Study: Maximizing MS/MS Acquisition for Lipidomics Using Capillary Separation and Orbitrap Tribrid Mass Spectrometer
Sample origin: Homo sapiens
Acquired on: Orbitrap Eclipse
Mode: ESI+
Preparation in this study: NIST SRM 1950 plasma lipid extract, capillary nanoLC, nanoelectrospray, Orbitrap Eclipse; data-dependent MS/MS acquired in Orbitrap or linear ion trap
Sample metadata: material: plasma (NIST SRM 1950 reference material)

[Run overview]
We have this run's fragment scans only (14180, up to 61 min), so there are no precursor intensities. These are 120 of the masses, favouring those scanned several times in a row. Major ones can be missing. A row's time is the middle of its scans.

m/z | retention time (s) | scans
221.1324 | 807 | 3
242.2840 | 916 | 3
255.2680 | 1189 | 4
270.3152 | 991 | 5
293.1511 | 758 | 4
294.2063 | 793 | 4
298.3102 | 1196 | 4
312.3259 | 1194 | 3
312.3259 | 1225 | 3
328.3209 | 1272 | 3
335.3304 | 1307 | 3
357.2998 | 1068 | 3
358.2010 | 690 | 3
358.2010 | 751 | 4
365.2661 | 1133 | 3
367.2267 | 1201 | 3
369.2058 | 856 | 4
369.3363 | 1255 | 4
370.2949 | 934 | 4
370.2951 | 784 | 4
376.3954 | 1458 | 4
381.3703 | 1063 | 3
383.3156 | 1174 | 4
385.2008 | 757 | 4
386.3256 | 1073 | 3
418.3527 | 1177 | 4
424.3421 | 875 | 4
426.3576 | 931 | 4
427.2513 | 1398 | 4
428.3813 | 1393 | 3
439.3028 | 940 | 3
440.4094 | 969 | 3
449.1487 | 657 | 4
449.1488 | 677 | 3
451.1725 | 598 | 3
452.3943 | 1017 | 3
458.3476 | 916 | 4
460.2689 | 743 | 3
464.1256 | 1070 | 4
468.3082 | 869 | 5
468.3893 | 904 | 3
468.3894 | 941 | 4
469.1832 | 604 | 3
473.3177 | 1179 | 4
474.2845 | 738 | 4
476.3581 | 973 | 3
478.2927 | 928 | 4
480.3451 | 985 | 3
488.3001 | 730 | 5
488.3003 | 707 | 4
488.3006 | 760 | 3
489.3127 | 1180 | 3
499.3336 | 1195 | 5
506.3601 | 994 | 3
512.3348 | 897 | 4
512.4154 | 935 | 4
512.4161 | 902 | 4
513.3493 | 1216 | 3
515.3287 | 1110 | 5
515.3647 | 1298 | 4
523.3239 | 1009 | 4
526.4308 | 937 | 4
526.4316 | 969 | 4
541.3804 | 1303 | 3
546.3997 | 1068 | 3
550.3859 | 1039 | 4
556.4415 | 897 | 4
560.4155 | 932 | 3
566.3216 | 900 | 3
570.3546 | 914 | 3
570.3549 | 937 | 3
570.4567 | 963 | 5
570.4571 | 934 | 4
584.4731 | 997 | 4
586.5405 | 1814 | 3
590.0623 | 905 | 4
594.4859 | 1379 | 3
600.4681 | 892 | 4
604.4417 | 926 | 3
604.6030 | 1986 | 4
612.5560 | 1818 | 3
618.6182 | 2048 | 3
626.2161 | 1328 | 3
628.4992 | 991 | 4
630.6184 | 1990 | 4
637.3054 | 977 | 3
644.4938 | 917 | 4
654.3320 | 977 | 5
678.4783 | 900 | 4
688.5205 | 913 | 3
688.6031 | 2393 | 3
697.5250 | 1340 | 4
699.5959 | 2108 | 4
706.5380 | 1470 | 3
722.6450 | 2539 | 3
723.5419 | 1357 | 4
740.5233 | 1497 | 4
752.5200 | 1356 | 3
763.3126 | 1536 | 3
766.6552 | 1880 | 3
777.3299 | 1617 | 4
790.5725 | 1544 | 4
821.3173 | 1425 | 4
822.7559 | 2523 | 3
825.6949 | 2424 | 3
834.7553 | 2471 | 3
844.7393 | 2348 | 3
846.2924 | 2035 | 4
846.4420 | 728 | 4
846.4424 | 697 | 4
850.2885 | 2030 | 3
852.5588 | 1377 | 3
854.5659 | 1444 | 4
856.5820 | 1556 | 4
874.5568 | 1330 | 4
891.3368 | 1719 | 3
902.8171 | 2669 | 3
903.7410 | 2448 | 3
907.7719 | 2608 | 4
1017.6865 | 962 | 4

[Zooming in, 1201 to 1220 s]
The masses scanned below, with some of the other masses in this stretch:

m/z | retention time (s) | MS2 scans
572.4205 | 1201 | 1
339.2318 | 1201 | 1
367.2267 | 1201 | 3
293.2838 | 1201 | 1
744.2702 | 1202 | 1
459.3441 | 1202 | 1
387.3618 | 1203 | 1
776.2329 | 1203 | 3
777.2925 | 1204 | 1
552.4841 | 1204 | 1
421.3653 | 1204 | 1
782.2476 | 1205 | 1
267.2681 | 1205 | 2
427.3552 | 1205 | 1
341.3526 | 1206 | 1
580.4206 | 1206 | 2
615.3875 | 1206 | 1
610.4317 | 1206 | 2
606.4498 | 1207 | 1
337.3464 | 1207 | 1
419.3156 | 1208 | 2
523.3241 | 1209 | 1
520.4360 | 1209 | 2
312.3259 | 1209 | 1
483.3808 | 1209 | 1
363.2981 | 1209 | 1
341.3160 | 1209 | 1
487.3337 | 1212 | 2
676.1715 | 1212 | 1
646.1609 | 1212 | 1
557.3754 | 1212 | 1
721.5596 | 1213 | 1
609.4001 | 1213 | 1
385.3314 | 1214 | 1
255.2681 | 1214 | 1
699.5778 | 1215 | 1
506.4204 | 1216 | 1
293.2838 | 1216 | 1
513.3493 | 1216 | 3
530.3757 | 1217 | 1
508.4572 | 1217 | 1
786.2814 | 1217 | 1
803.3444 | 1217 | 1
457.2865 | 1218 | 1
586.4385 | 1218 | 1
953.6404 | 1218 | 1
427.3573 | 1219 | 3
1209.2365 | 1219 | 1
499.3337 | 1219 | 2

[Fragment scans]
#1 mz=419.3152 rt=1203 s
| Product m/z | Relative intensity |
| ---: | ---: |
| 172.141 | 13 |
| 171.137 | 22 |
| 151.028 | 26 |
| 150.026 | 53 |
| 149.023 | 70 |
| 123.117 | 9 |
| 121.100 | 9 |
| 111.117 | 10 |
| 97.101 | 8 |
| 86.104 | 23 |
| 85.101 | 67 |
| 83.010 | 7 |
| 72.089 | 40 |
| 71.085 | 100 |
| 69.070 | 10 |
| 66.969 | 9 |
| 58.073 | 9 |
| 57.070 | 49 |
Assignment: Ranked ion formulas (unconfirmed): C26H43O4+ 0.51. If C26H43O4+: fragments: 171.137 C10H19O2+, 149.023 C8H5O3+, 121.100 C9H13+, 111.117 C8H15+, 97.101 C7H13+, 85.101 C6H13+, 71.085 C5H11+, 69.070 C5H9+, 57.070 C4H9+. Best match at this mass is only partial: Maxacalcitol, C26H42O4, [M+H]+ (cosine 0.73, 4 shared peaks).

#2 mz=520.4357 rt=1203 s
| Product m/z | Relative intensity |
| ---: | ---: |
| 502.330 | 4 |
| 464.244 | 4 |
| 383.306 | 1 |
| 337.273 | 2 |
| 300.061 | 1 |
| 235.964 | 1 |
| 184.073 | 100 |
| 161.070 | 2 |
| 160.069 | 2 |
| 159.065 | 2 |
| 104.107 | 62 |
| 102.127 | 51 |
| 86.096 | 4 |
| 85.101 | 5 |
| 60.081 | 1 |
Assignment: By mass alone: 104.107 C5H14NO+, 102.127 C6H16N+. Formula: undetermined. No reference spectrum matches.

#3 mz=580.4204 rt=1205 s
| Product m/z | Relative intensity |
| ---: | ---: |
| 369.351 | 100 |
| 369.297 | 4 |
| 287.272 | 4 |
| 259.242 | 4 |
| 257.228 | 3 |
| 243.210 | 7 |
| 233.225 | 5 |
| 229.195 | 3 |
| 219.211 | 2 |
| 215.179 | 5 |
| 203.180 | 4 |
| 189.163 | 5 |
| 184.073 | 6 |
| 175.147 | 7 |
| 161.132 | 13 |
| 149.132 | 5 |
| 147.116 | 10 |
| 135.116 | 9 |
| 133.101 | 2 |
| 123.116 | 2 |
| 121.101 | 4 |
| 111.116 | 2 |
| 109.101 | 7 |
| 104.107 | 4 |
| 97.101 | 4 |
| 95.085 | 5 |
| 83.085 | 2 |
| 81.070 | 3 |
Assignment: [M+NH4]+ of C33H54O7; a weak lead is Cholesterol glucosiduronate, CC(C)CCCC(C)C1CCC2C3CC=C4CC(OC5OC(C(=O)O)C(O)C(O)C5O)CCC4(C)C3CCC12C or something close to it. Class: Steroids and steroid derivatives.
Peaks:
369.351 C27H45+
243.210 C18H27+
233.225 C17H29+
215.179 C16H23+
203.180 C15H23+
189.163 C14H21+
175.147 C13H19+
161.132 C12H17+
149.132 C11H17+
147.116 C11H15+
135.116 C10H15+
121.101 C9H13+
109.101 C8H13+
95.085 C7H11+
Structure candidates for C33H54O7 [M+NH4]+, most likely first:
Cholesterol glucosiduronate, CC(C)CCCC(C)C1CCC2C3CC=C4CC(OC5OC(C(=O)O)C(O)C(O)C5O)CCC4(C)C3CCC12C (0.26)
something else (0.74)

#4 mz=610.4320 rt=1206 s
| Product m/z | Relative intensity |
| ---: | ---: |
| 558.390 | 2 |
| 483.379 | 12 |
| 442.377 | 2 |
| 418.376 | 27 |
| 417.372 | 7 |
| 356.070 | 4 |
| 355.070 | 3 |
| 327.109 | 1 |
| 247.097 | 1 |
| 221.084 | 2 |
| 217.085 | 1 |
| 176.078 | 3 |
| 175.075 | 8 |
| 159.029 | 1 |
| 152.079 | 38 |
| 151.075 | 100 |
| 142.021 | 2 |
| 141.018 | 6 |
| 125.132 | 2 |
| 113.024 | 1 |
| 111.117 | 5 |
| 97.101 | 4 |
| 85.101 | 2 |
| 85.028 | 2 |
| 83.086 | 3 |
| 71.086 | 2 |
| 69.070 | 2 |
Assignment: C34H60NO8+; most likely C34H56O8 as [M+NH4]+. No structure assigned. Class: Prenol lipids.
Peaks:
417.372 C28H49O2+
175.075 C11H11O2+
151.075 C9H11O2+
141.018 C6H5O4+
111.117 C8H15+
97.101 C7H13+
Structure candidates for C34H56O8 [M+NH4]+, most likely first:
Cc1c(OC2OC(C(=O)O)C(O)C(O)C2O)cc2c(c1C)OC(C)(CCCC(C)CCCC(C)CCCC(C)C)CC2 (in silico) (0.11)
something else (0.89)

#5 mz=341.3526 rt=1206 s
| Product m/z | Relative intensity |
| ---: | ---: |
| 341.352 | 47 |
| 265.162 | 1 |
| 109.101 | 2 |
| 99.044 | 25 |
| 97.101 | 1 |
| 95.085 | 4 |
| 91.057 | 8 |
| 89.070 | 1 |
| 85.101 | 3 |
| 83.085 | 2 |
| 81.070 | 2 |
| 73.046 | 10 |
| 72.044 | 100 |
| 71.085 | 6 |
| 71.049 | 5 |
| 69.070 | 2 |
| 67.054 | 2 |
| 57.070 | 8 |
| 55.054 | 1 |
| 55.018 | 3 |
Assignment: Tentative composition C21H45N2O+. The call may need more than this one scan.
Peaks:
341.352 C21H45N2O+ (precursor)
72.044 C3H6NO+
71.085 C5H11+
71.049 C4H7O+
57.070 C4H9+
Structure candidates for C21H44N2O [M+H]+, most likely first:
N-[3-(dimethylamino)propyl]hexadecanamide, CCCCCCCCCCCCCCCC(=O)NCCCN(C)C (0.34)
something else (0.66)

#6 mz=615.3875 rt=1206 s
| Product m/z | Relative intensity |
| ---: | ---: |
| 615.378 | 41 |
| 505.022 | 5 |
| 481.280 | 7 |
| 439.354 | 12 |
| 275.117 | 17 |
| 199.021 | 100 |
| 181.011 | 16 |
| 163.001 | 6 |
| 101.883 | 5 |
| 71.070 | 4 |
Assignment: Appears at about the same time as scan 4, and the two masses fit one molecule, C34H56O8, as [M+NH4]+ there and [M+Na]+ here. That would make the ion C34H56NaO8+.
Peaks:
615.378 C34H56NaO8+ (precursor)
439.354 C28H48NaO2+
199.021 C6H8NaO6+
181.011 C6H6NaO5+
163.001 C6H4NaO4+

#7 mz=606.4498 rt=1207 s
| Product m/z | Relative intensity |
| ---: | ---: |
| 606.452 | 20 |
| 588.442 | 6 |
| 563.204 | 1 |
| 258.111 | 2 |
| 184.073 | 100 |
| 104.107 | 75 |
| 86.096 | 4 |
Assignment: Lipid: LPC 24:1 (C32H64NO7P, [M+H]+). The chain is known only by its carbons and double bonds.
Peaks:
606.452 C32H65NO7P+ (precursor)
184.073 C5H15NO4P+
104.107 C5H14NO+

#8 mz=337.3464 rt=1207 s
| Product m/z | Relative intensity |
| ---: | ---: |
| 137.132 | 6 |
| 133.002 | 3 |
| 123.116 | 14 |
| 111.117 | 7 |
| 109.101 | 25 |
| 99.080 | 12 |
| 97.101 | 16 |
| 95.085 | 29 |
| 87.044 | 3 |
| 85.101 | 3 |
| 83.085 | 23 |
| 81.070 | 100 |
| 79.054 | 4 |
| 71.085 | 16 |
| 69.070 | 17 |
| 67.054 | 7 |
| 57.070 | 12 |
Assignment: Composition C23H45O+; not identified further.
Peaks:
137.132 C10H17+
123.116 C9H15+
111.117 C8H15+
109.101 C8H13+
99.080 C6H11O+
97.101 C7H13+
95.085 C7H11+
83.085 C6H11+
81.070 C6H9+
79.054 C6H7+
71.085 C5H11+
69.070 C5H9+
67.054 C5H7+
57.070 C4H9+

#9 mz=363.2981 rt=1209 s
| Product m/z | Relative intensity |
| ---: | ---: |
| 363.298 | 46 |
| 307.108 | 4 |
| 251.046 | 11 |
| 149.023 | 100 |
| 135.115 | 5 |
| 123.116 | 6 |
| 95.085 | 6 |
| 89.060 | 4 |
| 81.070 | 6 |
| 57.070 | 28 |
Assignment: By mass alone: 123.116 C9H15+, 95.085 C7H11+, 81.070 C6H9+, 57.070 C4H9+. Formula: undetermined. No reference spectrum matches.

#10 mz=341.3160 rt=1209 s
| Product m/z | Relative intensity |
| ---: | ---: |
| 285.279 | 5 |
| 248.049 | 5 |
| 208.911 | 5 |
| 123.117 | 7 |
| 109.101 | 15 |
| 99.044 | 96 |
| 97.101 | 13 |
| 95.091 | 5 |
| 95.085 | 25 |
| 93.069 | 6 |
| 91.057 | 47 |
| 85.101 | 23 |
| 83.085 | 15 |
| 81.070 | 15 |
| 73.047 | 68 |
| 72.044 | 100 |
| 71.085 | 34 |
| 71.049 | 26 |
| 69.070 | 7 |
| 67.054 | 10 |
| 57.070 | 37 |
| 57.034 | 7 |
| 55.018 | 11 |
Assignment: By mass alone: 123.117 C9H15+, 109.101 C8H13+, 99.044 C5H7O2+, 97.101 C7H13+, 95.085 C7H11+, 85.101 C6H13+, 83.085 C6H11+, 81.070 C6H9+, 72.044 C3H6NO+, 71.085 C5H11+, 71.049 C4H7O+, 69.070 C5H9+, 67.054 C5H7+, 57.070 C4H9+, 57.034 C3H5O+, 55.018 C3H3O+. Formula: undetermined. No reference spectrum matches.

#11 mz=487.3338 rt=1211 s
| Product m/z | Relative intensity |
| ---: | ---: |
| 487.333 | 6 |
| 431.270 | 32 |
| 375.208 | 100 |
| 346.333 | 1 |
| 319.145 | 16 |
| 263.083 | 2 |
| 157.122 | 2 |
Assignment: C30H48O3P+; most likely C30H47O3P as [M+H]+. No structure assigned. Class: Benzene and substituted derivatives.
Peaks:
487.333 C30H48O3P+ (precursor)
431.270 C26H40O3P+ (loss of C4H8)
375.208 C22H32O3P+
319.145 C18H24O3P+
Structure candidates for C30H47O3P [M+H]+, most likely first:
CCP(=O)(Oc1ccc(C(C)(C)C)cc1C(C)(C)C)Oc1ccc(C(C)(C)C)cc1C(C)(C)C (in silico) (0.08)
bis(2,4-ditert-butyl-6-methylphenyl) hydrogen phosphite, Cc1cc(C(C)(C)C)cc(C(C)(C)C)c1OP(O)Oc1c(C)cc(C(C)(C)C)cc1C(C)(C)C (0.06)
bis(2,4-ditert-butylphenyl) ethyl phosphite, CCOP(Oc1ccc(C(C)(C)C)cc1C(C)(C)C)Oc1ccc(C(C)(C)C)cc1C(C)(C)C (0.04)
bis(2,6-ditert-butyl-4-methylphenyl) hydrogen phosphite, Cc1cc(C(C)(C)C)c(OP(O)Oc2c(C(C)(C)C)cc(C)cc2C(C)(C)C)c(C(C)(C)C)c1 (0.04)
something else (0.78)

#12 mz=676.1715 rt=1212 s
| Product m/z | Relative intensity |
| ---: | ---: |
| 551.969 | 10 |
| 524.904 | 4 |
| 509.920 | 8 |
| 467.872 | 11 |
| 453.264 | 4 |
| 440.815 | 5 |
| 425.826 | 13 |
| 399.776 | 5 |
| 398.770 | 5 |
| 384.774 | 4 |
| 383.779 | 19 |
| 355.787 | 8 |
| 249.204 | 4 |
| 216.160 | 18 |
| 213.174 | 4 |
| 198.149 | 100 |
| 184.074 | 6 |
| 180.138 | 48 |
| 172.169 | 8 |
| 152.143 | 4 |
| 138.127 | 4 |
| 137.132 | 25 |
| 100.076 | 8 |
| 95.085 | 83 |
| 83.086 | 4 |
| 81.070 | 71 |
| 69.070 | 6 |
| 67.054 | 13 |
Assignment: Ranked ion formulas (unconfirmed): C27H34NO19+ 0.85. If C27H34NO19+: peaks explained: 216.160 C11H22NO3+, 198.149 C11H20NO2+, 180.138 C11H18NO+, 172.169 C10H22NO+, 137.132 C10H17+, 95.085 C7H11+, 81.070 C6H9+, 69.070 C5H9+, 67.054 C5H7+. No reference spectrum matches.

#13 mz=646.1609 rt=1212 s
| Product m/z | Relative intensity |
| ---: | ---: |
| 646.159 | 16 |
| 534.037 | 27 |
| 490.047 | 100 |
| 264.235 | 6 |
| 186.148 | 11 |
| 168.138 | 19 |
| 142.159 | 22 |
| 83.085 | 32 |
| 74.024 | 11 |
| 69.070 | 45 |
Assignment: By mass alone: 142.159 C9H20N+, 83.085 C6H11+, 74.024 C2H4NO2+, 69.070 C5H9+. Formula: undetermined. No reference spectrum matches.

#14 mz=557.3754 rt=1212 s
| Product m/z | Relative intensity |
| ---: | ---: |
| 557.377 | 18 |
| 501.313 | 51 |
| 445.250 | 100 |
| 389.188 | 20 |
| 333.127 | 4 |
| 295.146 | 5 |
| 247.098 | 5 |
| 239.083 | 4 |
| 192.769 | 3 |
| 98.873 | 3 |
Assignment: Losses from the precursor: C4H8 to 501.313. Ranked ion formulas (unconfirmed): C34H54O4P+ 0.34. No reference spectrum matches.

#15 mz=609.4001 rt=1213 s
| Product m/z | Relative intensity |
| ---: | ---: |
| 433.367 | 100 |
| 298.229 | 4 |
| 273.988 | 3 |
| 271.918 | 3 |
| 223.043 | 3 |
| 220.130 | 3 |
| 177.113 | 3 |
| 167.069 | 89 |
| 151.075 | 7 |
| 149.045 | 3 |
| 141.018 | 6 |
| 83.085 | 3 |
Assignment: Losses from the precursor: C6H8O6 to 433.367. By mass alone: 151.075 C9H11O2+, 141.018 C6H5O4+. Formula: undetermined. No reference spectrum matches.

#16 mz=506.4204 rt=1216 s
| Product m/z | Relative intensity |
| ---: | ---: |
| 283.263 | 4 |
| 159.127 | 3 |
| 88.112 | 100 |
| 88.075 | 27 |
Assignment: Tentative composition C31H56NO4+.
Peaks:
88.112 C5H14N+
88.075 C4H10NO+

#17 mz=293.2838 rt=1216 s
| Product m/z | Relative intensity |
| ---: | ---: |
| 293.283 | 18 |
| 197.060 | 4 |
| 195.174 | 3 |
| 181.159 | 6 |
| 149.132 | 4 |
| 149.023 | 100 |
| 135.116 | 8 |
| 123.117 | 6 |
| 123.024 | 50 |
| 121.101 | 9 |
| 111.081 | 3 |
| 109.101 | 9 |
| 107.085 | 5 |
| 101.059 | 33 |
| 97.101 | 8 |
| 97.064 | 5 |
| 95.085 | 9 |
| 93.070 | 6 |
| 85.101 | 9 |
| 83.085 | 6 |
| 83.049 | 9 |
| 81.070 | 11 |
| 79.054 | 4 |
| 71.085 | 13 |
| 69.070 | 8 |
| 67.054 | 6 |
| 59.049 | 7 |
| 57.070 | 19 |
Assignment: By mass alone: 135.116 C10H15+, 123.117 C9H15+, 121.101 C9H13+, 109.101 C8H13+, 107.085 C8H11+, 97.101 C7H13+, 97.064 C6H9O+, 95.085 C7H11+, 93.070 C7H9+, 85.101 C6H13+, 83.085 C6H11+, 83.049 C5H7O+, 81.070 C6H9+, 71.085 C5H11+, 69.070 C5H9+, 67.054 C5H7+, 59.049 C3H7O+, 57.070 C4H9+. Formula: undetermined. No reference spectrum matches.

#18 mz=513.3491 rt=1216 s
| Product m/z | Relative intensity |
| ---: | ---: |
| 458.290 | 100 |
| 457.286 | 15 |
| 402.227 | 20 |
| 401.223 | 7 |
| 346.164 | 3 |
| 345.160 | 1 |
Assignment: Tentative composition C32H50O3P+. A better scan would help confirm this. Much of the strong signal is not assigned to this ion.

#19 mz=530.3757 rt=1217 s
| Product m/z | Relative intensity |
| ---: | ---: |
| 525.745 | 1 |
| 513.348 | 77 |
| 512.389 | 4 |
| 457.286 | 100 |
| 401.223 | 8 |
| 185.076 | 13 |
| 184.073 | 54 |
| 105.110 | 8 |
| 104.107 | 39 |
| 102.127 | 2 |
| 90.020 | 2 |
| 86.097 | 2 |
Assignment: Tentative composition C32H53NO3P+. This ion alone may not settle the call.
Peaks:
513.348 C32H50O3P+ (loss of NH3)
457.286 C28H42O3P+ (loss of C4H11N)
401.223 C24H34O3P+

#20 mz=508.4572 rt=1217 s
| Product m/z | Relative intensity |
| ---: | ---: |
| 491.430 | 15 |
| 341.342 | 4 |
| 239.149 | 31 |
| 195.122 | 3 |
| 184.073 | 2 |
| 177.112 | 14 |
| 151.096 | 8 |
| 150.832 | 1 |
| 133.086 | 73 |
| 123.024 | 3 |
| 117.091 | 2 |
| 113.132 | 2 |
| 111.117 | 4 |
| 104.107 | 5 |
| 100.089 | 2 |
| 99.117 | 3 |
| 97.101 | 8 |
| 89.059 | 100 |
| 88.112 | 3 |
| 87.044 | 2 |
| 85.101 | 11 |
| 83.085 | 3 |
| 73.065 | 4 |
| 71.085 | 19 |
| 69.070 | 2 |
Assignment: [M+NH4]+ of C28H58O6; a weak lead is 2-[2-[2-[2-(2-octadecoxyethoxy)ethoxy]ethoxy]ethoxy]ethanol, CCCCCCCCCCCCCCCCCCOCCOCCOCCOCCOCCO or something close to it.
Peaks:
491.430 C28H59O6+ (loss of NH3)
239.149 C10H23O6+
151.096 C6H15O4+
97.101 C7H13+
85.101 C6H13+
71.085 C5H11+

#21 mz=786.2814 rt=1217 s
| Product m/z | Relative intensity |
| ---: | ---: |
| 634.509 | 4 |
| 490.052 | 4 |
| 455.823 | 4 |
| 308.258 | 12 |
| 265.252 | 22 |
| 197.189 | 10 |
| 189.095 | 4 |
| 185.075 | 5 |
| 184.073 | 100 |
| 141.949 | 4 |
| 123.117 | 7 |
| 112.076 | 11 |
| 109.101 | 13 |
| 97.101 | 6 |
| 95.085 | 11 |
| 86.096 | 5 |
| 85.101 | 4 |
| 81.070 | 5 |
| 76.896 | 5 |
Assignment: By mass alone: 123.117 C9H15+, 112.076 C6H10NO+, 109.101 C8H13+, 97.101 C7H13+, 95.085 C7H11+. Formula: undetermined. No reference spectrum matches.

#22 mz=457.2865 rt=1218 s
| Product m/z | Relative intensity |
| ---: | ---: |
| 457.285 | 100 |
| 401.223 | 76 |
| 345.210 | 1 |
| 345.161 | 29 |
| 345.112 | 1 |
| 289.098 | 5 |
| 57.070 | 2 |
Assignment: C28H42O3P+; most likely C28H41O3P as [M+H]+. No structure assigned.
Peaks:
457.285 C28H42O3P+ (precursor)
401.223 C24H34O3P+ (loss of C4H8)
345.161 C20H26O3P+
289.098 C16H18O3P+
Structure candidates for C28H41O3P [M+H]+, most likely first:
CC(C)(C)c1cc(C(C)(C)C)c2op(O)oc3c(C(C)(C)C)cc(C(C)(C)C)cc3c2c1 (0.27)
something else (0.73)

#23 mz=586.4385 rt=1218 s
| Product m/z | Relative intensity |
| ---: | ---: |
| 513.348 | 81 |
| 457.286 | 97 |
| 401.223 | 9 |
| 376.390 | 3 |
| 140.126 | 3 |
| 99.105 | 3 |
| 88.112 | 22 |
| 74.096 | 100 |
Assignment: By mass alone: 88.112 C5H14N+, 74.096 C4H12N+. Ranked ion formulas (unconfirmed): C36H61NO3P+ 0.17. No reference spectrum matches.

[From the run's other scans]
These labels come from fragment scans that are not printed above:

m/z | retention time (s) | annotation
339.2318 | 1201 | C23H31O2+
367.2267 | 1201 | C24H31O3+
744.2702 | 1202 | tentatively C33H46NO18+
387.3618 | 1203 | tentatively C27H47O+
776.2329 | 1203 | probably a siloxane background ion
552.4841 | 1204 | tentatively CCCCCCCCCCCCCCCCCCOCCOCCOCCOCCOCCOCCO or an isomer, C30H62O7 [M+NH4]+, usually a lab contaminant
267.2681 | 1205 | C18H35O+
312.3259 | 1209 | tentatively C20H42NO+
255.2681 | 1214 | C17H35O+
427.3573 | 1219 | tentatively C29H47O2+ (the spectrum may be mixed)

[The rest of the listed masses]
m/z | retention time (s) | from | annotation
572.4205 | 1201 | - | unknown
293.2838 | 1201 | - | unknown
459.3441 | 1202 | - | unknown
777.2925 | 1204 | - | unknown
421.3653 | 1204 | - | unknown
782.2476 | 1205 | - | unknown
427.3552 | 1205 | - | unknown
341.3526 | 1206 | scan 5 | tentatively C21H45N2O+
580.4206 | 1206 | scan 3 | tentatively Cholesterol glucosiduronate or an isomer, C33H54O7 [M+NH4]+
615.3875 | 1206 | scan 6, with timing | probably [M+Na]+ of the molecule that gives 610.4317 (C34H56O8)
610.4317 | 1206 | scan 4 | probably C34H56O8 [M+NH4]+
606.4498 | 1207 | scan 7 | LPC 24:1, C32H64NO7P [M+H]+
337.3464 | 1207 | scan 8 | C23H45O+
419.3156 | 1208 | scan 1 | unknown
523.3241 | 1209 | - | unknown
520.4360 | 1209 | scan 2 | unknown
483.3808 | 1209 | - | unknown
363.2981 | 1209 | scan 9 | unknown
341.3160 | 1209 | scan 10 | unknown
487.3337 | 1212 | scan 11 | probably C30H47O3P [M+H]+
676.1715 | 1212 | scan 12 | unknown
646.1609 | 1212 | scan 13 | unknown
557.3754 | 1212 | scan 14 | unknown
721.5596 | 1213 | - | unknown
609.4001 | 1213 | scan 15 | unknown
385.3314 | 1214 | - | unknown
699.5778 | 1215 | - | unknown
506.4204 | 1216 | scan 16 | tentatively C31H56NO4+
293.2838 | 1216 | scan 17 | unknown
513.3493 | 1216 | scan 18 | tentatively C32H50O3P+ (the spectrum may be mixed)
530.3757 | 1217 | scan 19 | tentatively C32H53NO3P+
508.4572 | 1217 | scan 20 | tentatively 2-[2-[2-[2-(2-octadecoxyethoxy)ethoxy]ethoxy]ethoxy]ethanol or an isomer, C28H58O6 [M+NH4]+, usually a lab contaminant
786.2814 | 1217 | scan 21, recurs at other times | unknown (perhaps background, or a peak's tail)
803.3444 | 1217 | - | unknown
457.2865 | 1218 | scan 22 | probably C28H41O3P [M+H]+
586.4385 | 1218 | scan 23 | unknown
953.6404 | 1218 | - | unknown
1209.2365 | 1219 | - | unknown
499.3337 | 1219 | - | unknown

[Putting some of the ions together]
- At 1206 s, 2 masses probably come from one molecule, C34H56O8: 610.4317 [M+NH4]+ and 615.3875 [M+Na]+.